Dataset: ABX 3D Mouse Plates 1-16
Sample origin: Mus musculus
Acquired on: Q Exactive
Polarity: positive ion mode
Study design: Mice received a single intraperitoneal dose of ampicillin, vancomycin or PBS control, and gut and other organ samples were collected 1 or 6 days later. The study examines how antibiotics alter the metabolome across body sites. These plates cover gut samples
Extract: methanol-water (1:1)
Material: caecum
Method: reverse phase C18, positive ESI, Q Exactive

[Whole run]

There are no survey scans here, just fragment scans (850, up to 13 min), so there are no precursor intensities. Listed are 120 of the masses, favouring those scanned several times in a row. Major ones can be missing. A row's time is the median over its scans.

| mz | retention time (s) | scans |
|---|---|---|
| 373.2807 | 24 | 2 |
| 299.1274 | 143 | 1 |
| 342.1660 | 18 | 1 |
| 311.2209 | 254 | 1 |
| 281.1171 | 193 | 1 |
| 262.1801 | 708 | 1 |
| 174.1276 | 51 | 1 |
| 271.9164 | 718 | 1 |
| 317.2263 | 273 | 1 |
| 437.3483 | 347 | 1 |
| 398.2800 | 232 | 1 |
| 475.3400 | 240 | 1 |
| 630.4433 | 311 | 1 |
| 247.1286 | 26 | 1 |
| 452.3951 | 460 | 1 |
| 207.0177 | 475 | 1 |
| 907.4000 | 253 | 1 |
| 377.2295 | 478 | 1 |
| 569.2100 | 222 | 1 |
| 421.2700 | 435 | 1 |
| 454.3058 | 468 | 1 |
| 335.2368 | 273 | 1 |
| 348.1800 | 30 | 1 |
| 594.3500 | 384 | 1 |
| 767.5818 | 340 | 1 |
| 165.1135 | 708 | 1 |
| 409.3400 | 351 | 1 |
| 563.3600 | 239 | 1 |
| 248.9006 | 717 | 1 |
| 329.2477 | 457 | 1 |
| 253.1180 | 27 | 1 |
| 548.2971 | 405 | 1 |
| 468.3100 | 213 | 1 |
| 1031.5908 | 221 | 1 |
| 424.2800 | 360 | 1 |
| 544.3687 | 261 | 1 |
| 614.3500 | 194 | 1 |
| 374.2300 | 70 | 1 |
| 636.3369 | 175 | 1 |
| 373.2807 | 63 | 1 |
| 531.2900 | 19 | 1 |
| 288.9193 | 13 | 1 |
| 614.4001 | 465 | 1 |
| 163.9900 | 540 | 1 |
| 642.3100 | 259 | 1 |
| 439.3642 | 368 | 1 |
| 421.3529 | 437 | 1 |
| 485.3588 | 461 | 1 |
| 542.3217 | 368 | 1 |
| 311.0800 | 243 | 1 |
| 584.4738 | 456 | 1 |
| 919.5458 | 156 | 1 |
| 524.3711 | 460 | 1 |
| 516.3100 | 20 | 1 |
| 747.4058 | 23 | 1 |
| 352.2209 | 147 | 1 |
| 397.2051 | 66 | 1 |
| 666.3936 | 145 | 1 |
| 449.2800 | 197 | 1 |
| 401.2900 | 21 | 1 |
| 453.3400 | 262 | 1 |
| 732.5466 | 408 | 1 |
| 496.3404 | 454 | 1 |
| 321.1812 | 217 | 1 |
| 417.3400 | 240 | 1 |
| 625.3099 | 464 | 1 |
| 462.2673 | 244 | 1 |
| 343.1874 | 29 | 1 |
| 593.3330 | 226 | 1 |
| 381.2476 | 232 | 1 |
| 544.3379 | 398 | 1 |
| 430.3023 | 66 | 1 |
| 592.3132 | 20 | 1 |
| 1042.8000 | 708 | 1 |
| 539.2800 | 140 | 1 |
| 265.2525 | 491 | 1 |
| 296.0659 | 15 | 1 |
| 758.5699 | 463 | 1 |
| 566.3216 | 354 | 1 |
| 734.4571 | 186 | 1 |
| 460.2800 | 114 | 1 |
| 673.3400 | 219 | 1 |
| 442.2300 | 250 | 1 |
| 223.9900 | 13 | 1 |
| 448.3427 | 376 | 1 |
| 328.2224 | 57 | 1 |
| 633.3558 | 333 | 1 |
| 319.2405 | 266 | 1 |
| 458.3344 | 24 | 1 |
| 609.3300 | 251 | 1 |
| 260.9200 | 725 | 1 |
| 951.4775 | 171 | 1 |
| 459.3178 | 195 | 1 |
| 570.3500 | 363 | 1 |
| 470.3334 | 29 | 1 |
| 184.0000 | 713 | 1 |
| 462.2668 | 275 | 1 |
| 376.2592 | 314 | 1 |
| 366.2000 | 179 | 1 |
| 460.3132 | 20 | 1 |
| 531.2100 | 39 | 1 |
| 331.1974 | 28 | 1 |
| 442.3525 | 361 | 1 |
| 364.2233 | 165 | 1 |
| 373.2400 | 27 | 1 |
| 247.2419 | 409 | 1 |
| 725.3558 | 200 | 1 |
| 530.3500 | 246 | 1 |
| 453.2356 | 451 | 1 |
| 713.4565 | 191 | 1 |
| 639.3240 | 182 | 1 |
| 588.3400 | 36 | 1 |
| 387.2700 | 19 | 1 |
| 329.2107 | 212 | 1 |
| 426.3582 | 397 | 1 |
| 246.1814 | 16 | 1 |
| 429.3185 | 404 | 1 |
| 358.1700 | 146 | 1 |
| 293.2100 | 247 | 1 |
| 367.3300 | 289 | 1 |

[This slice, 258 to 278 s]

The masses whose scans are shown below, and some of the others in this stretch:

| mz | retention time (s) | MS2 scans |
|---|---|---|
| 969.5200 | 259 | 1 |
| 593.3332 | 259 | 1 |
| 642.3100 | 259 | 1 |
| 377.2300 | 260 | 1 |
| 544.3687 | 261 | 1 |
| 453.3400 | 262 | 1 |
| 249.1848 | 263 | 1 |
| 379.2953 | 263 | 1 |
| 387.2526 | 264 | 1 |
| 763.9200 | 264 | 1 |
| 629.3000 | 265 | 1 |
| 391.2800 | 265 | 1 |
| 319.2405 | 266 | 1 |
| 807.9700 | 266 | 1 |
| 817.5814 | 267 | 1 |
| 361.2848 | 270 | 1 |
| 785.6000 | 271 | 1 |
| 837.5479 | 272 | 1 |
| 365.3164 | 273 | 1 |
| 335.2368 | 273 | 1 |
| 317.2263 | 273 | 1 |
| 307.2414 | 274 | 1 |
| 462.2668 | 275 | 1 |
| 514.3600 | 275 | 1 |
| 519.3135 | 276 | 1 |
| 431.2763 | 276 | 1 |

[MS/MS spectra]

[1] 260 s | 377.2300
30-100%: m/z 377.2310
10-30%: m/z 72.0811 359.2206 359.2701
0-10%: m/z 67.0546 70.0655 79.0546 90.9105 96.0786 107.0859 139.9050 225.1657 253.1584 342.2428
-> Precursor loses H2O to 359.2206. Low-mass fragments fit 107.0859 C8H11+, 79.0546 C6H7+, 72.0811 C4H10N+, 70.0655 C4H8N+, 67.0546 C5H7+. Often a marker: 70.0655 (proline immonium); isomers are possible. No formula scored well. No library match.

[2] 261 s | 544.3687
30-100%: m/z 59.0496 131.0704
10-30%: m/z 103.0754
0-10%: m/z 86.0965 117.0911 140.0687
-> Formula candidates: C25H54NO11+, score 0.65. Under C25H54NO11+: fragments: 131.0704 C6H11O3+, 103.0754 C5H11O2+, 59.0496 C3H7O+. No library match.

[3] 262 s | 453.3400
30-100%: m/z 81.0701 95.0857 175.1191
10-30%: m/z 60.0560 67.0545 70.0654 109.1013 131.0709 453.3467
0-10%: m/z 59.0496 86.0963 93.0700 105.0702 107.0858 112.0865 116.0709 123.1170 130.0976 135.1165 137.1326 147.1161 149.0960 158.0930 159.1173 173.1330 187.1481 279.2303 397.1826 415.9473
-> Low-mass fragments fit 137.1326 C10H17+, 135.1165 C10H15+, 131.0709 C6H11O3+, 123.1170 C9H15+, 116.0709 C5H10NO2+, 109.1013 C8H13+, 95.0857 C7H11+, 93.0700 C7H9+, 81.0701 C6H9+, 70.0654 C4H8N+, 67.0545 C5H7+, 59.0496 C3H7O+. Often a marker: 70.0654 (proline immonium); isomers are possible. No formula scored well. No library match.

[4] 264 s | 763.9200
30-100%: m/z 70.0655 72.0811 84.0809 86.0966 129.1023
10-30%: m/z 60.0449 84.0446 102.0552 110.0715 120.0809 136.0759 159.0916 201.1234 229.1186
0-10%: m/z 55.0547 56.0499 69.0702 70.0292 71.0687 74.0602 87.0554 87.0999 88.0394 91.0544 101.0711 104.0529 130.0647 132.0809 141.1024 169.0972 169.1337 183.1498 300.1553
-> Low-mass fragments fit 169.1337 C9H17N2O+, 159.0916 C10H11N2+, 141.1024 C7H13N2O+, 136.0759 C8H10NO+, 130.0647 C9H8N+, 129.1023 C6H13N2O+, 120.0809 C8H10N+, 110.0715 C5H8N3+, 102.0552 C4H8NO2+, 101.0711 C4H9N2O+, 88.0394 C3H6NO2+, 87.0554 C3H7N2O+, 86.0966 C5H12N+, 84.0809 C5H10N+, 84.0446 C4H6NO+, 72.0811 C4H10N+, 70.0655 C4H8N+, 69.0702 C5H9+, 60.0449 C2H6NO+, 56.0499 C3H6N+, 55.0547 C4H7+. Often a marker: 136.0759 (tyrosine immonium), 120.0809 (phenylalanine immonium), 110.0715 (histidine immonium); isomers are possible. No formula scored well. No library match.

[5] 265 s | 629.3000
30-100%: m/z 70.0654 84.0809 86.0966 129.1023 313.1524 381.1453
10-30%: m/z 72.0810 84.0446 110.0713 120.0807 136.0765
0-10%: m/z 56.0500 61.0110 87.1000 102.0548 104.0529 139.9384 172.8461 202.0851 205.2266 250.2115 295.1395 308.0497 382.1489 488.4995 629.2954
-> Low-mass fragments fit 136.0765 C8H10NO+, 129.1023 C6H13N2O+, 120.0807 C8H10N+, 110.0713 C5H8N3+, 102.0548 C4H8NO2+, 86.0966 C5H12N+, 84.0809 C5H10N+, 84.0446 C4H6NO+, 72.0810 C4H10N+, 70.0654 C4H8N+, 56.0500 C3H6N+. Often a marker: 120.0807 (phenylalanine immonium), 110.0713 (histidine immonium), 86.0966 (leucine or isoleucine immonium); isomers are possible. No formula scored well. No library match.

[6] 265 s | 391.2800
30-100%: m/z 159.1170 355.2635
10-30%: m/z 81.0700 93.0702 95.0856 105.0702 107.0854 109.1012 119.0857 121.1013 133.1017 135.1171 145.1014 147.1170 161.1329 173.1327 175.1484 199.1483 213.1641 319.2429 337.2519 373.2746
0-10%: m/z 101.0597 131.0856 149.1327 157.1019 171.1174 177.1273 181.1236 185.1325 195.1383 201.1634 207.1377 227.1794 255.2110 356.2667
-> Low-mass fragments fit 173.1327 C13H17+, 171.1174 C13H15+, 161.1329 C12H17+, 159.1170 C12H15+, 149.1327 C11H17+, 147.1170 C11H15+, 145.1014 C11H13+, 135.1171 C10H15+, 133.1017 C10H13+, 131.0856 C10H11+, 121.1013 C9H13+, 119.0857 C9H11+, 109.1012 C8H13+, 107.0854 C8H11+, 105.0702 C8H9+, 101.0597 C5H9O2+, 95.0856 C7H11+, 93.0702 C7H9+, 81.0700 C6H9+. No formula scored well. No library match.

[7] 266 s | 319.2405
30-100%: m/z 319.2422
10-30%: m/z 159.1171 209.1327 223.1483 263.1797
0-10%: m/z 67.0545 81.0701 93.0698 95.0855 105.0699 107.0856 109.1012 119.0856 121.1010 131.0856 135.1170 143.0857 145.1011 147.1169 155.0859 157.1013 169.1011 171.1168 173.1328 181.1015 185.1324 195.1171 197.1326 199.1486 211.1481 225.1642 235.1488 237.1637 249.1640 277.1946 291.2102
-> Best ion formula, uncertain: C24H31+. A better scan would help confirm this.
Annotated peaks: 67.0545: C5H7+; 81.0701: C6H9+; 93.0698: C7H9+; 95.0855: C7H11+; 105.0699: C8H9+; 107.0856: C8H11+; 109.1012: C8H13+; 119.0856: C9H11+; 121.1010: C9H13+; 131.0856: C10H11+; 135.1170: C10H15+; 143.0857: C11H11+; 145.1011: C11H13+; 147.1169: C11H15+; 155.0859: C12H11+; 157.1013: C12H13+; 159.1171: C12H15+; 169.1011: C13H13+; 171.1168: C13H15+; 173.1328: C13H17+; 181.1015: C14H13+; 185.1324: C14H17+; 195.1171: C15H15+; 197.1326: C15H17+; 199.1486: C15H19+; 209.1327: C16H17+; 211.1481: C16H19+; 223.1483: C17H19+ loss of C7H12; 225.1642: C17H21+ loss of C7H10; 235.1488: C18H19+ loss of C6H12; 237.1637: C18H21+ loss of C6H10; 249.1640: C19H21+ loss of C5H10; 263.1797: C20H23+ loss of C4H8; 277.1946: C21H25+ loss of C3H6; 291.2102: C22H27+ loss of C2H4; 319.2422: precursor

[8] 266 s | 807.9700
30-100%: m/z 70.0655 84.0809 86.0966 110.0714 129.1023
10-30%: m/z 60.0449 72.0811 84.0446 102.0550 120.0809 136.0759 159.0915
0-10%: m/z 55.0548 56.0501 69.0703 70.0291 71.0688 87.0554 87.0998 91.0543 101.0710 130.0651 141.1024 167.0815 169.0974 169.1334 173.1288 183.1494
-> Low-mass fragments fit 169.0974 C8H13N2O2+, 159.0915 C10H11N2+, 141.1024 C7H13N2O+, 136.0759 C8H10NO+, 130.0651 C9H8N+, 129.1023 C6H13N2O+, 120.0809 C8H10N+, 110.0714 C5H8N3+, 102.0550 C4H8NO2+, 87.0554 C3H7N2O+, 86.0966 C5H12N+, 84.0809 C5H10N+, 84.0446 C4H6NO+, 72.0811 C4H10N+, 70.0655 C4H8N+, 69.0703 C5H9+, 60.0449 C2H6NO+, 56.0501 C3H6N+. Often a marker: 136.0759 (tyrosine immonium), 120.0809 (phenylalanine immonium), 110.0714 (histidine immonium); isomers are possible. No formula scored well. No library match.

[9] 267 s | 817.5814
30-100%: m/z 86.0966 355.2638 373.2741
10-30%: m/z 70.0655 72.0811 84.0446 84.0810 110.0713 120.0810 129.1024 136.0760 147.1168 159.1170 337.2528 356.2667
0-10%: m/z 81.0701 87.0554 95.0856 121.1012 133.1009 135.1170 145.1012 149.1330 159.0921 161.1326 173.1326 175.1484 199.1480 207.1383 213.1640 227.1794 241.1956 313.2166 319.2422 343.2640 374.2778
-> Low-mass fragments fit 173.1326 C13H17+, 161.1326 C12H17+, 159.1170 C12H15+, 147.1168 C11H15+, 136.0760 C8H10NO+, 135.1170 C10H15+, 129.1024 C6H13N2O+, 121.1012 C9H13+, 120.0810 C8H10N+, 110.0713 C5H8N3+, 86.0966 C5H12N+, 84.0810 C5H10N+, 84.0446 C4H6NO+, 81.0701 C6H9+, 72.0811 C4H10N+, 70.0655 C4H8N+. Often a marker: 86.0966 (leucine or isoleucine immonium), 84.0810 (lysine or pipecolate immonium), 70.0655 (proline immonium); isomers are possible. No formula scored well. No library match.

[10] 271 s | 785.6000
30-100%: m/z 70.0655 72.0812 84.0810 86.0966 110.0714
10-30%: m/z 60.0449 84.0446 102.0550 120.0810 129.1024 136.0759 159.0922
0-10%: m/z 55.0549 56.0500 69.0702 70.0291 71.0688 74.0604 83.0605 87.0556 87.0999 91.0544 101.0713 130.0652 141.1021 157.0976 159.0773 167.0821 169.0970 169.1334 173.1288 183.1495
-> Low-mass fragments fit 159.0922 C10H11N2+, 136.0759 C8H10NO+, 130.0652 C9H8N+, 129.1024 C6H13N2O+, 120.0810 C8H10N+, 110.0714 C5H8N3+, 102.0550 C4H8NO2+, 87.0556 C3H7N2O+, 86.0966 C5H12N+, 84.0810 C5H10N+, 84.0446 C4H6NO+, 72.0812 C4H10N+, 70.0655 C4H8N+, 60.0449 C2H6NO+, 55.0549 C4H7+. Often a marker: 136.0759 (tyrosine immonium), 120.0810 (phenylalanine immonium), 110.0714 (histidine immonium); isomers are possible. No formula scored well. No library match.

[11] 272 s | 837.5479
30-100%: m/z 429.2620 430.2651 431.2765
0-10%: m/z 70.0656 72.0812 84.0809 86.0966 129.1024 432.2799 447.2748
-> Best ion formula, uncertain: C48H78NaO10+.
Annotated peaks: 429.2620: C24H38NaO5+; 431.2765: C24H40NaO5+
Possible structures for C48H78O10 [M+Na]+ (probability): CC(CCC(=O)OC1(O)CCC2(C)C(CC(O)C3C2CC(O)C2(C)C(C(C)CCC(=O)O)CCC32)C1)C1CCC2C3C(O)CC4CC(O)CCC4(C)C3CC(O)C12C (in silico), p=17%; something else, p=83%

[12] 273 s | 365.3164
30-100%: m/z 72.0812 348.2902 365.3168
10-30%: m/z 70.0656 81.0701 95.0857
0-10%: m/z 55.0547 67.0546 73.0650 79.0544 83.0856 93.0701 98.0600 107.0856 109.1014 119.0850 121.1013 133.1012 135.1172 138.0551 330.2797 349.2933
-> A weak lead: FA 18:3;O amide of putrescine, C22H40N2O2, [M+H]+.
Annotated peaks: 55.0547: C4H7+; 67.0546: C5H7+; 70.0656: C4H8N+; 72.0812: C4H10N+; 73.0650: C4H9O+; 79.0544: C6H7+; 81.0701: C6H9+; 83.0856: C6H11+; 93.0701: C7H9+; 95.0857: C7H11+; 98.0600: C5H8NO+; 107.0856: C8H11+; 109.1014: C8H13+; 121.1013: C9H13+; 133.1012: C10H13+; 135.1172: C10H15+; 138.0551: C7H8NO2+; 330.2797: C22H36NO+ loss of H2O + NH3; 348.2902: C22H38NO2+ loss of NH3; 365.3168: precursor

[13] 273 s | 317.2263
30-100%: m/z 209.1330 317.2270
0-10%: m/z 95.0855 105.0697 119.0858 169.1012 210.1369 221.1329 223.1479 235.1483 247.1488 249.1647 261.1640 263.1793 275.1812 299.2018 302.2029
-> Best ion formula, uncertain: C24H29+.
Annotated peaks: 95.0855: C7H11+; 119.0858: C9H11+; 209.1330: C16H17+; 221.1329: C17H17+ loss of C7H12; 223.1479: C17H19+ loss of C7H10; 235.1483: C18H19+ loss of C6H10; 247.1488: C19H19+ loss of C5H10; 261.1640: C20H21+ loss of C4H8; 263.1793: C20H23+ loss of C4H6; 317.2270: precursor

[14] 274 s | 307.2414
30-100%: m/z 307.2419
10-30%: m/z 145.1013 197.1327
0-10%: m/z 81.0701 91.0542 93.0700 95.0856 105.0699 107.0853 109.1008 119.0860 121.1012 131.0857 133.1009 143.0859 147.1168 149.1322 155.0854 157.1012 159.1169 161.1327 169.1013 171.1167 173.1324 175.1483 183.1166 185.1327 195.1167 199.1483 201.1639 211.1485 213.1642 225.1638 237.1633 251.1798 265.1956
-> Best ion formula, uncertain: C23H31+. Another ion of the same compound would help confirm this.
Annotated peaks: 81.0701: C6H9+; 91.0542: C7H7+; 93.0700: C7H9+; 95.0856: C7H11+; 105.0699: C8H9+; 107.0853: C8H11+; 109.1008: C8H13+; 119.0860: C9H11+; 121.1012: C9H13+; 131.0857: C10H11+; 133.1009: C10H13+; 143.0859: C11H11+; 145.1013: C11H13+; 147.1168: C11H15+; 149.1322: C11H17+; 155.0854: C12H11+; 157.1012: C12H13+; 159.1169: C12H15+; 161.1327: C12H17+; 169.1013: C13H13+; 171.1167: C13H15+; 173.1324: C13H17+; 175.1483: C13H19+; 183.1166: C14H15+; 185.1327: C14H17+; 195.1167: C15H15+; 197.1327: C15H17+; 199.1483: C15H19+; 201.1639: C15H21+; 211.1485: C16H19+ loss of C7H12; 213.1642: C16H21+ loss of C7H10; 225.1638: C17H21+ loss of C6H10; 237.1633: C18H21+ loss of C5H10; 251.1798: C19H23+ loss of C4H8; 265.1956: C20H25+ loss of C3H6; 307.2419: precursor

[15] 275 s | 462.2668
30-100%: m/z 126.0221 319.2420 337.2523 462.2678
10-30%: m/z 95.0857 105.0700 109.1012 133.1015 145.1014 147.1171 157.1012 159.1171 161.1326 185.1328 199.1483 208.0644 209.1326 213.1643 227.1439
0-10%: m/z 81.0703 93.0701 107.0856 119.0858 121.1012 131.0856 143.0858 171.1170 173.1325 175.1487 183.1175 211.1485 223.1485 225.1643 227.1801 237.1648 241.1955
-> Best ion formula, uncertain: C26H40NO4S+.
Annotated peaks: 81.0703: C6H9+; 93.0701: C7H9+; 95.0857: C7H11+; 105.0700: C8H9+; 107.0856: C8H11+; 109.1012: C8H13+; 119.0858: C9H11+; 121.1012: C9H13+; 126.0221: C2H8NO3S+; 131.0856: C10H11+; 133.1015: C10H13+; 143.0858: C11H11+; 145.1014: C11H13+; 147.1171: C11H15+; 157.1012: C12H13+; 159.1171: C12H15+; 161.1326: C12H17+; 171.1170: C13H15+; 173.1325: C13H17+; 183.1175: C14H15+; 185.1328: C14H17+; 199.1483: C15H19+; 208.0644: C7H14NO4S+; 209.1326: C16H17+; 211.1485: C16H19+; 213.1643: C16H21+; 223.1485: C17H19+; 225.1643: C17H21+; 227.1439: C16H19O+; 227.1801: C17H23+; 237.1648: C18H21+; 241.1955: C18H25+; 319.2420: C24H31+; 337.2523: C24H33O+; 462.2678: precursor

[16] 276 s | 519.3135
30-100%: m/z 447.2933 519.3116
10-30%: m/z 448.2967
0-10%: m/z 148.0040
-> [M+Na]+ of C24H48O10; best candidate, uncertain: CCCCCCCOCCOCCOCCOCCOCCOCCOCCOCCC(=O)O.
Annotated peaks: 447.2933: C21H44NaO8+ loss of C3H4O2; 519.3116: precursor
Possible structures for C24H48O10 [M+Na]+ (probability): CCCCCCCOCCOCCOCCOCCOCCOCCOCCOCCC(=O)O, p=63%; something else, p=37%

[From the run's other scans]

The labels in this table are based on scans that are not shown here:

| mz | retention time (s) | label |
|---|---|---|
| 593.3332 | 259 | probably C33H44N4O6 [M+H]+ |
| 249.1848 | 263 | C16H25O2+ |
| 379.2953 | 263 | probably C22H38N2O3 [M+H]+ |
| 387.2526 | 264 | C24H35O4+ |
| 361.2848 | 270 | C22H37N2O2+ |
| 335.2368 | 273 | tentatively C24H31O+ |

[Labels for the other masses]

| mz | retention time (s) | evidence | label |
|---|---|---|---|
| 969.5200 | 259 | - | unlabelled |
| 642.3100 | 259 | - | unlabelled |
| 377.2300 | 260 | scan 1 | unlabelled |
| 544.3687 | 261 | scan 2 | unlabelled |
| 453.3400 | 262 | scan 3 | unlabelled |
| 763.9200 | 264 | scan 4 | unlabelled |
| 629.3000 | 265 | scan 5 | unlabelled |
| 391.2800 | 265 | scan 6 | unlabelled |
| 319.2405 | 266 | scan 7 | tentatively C24H31+ |
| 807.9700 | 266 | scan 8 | unlabelled |
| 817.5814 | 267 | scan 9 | unlabelled |
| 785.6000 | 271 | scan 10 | unlabelled |
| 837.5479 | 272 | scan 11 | tentatively C48H78NaO10+ |
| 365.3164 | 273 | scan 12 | tentatively FA 18:3;O amide of putrescine, C22H40N2O2 [M+H]+ |
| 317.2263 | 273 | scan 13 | tentatively C24H29+ |
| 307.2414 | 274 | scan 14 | tentatively C23H31+ |
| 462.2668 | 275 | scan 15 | tentatively C26H40NO4S+ |
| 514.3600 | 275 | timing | probably [M+NH4]+ of the molecule that gives 519.3135 (tentatively CCCCCCCOCCOCCOCCOCCOCCOCCOCCOCCC(=O)O), usually a lab contaminant |
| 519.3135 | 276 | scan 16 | tentatively CCCCCCCOCCOCCOCCOCCOCCOCCOCCOCCC(=O)O, C24H48O10 [M+Na]+, usually a lab contaminant |
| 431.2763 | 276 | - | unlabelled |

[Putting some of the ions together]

- At 276 s, 2 masses probably come from one molecule, tentatively CCCCCCCOCCOCCOCCOCCOCCOCCOCCOCCC(=O)O (C24H48O10), usually a lab contaminant: 519.3135 [M+Na]+ and 514.3600 [M+NH4]+.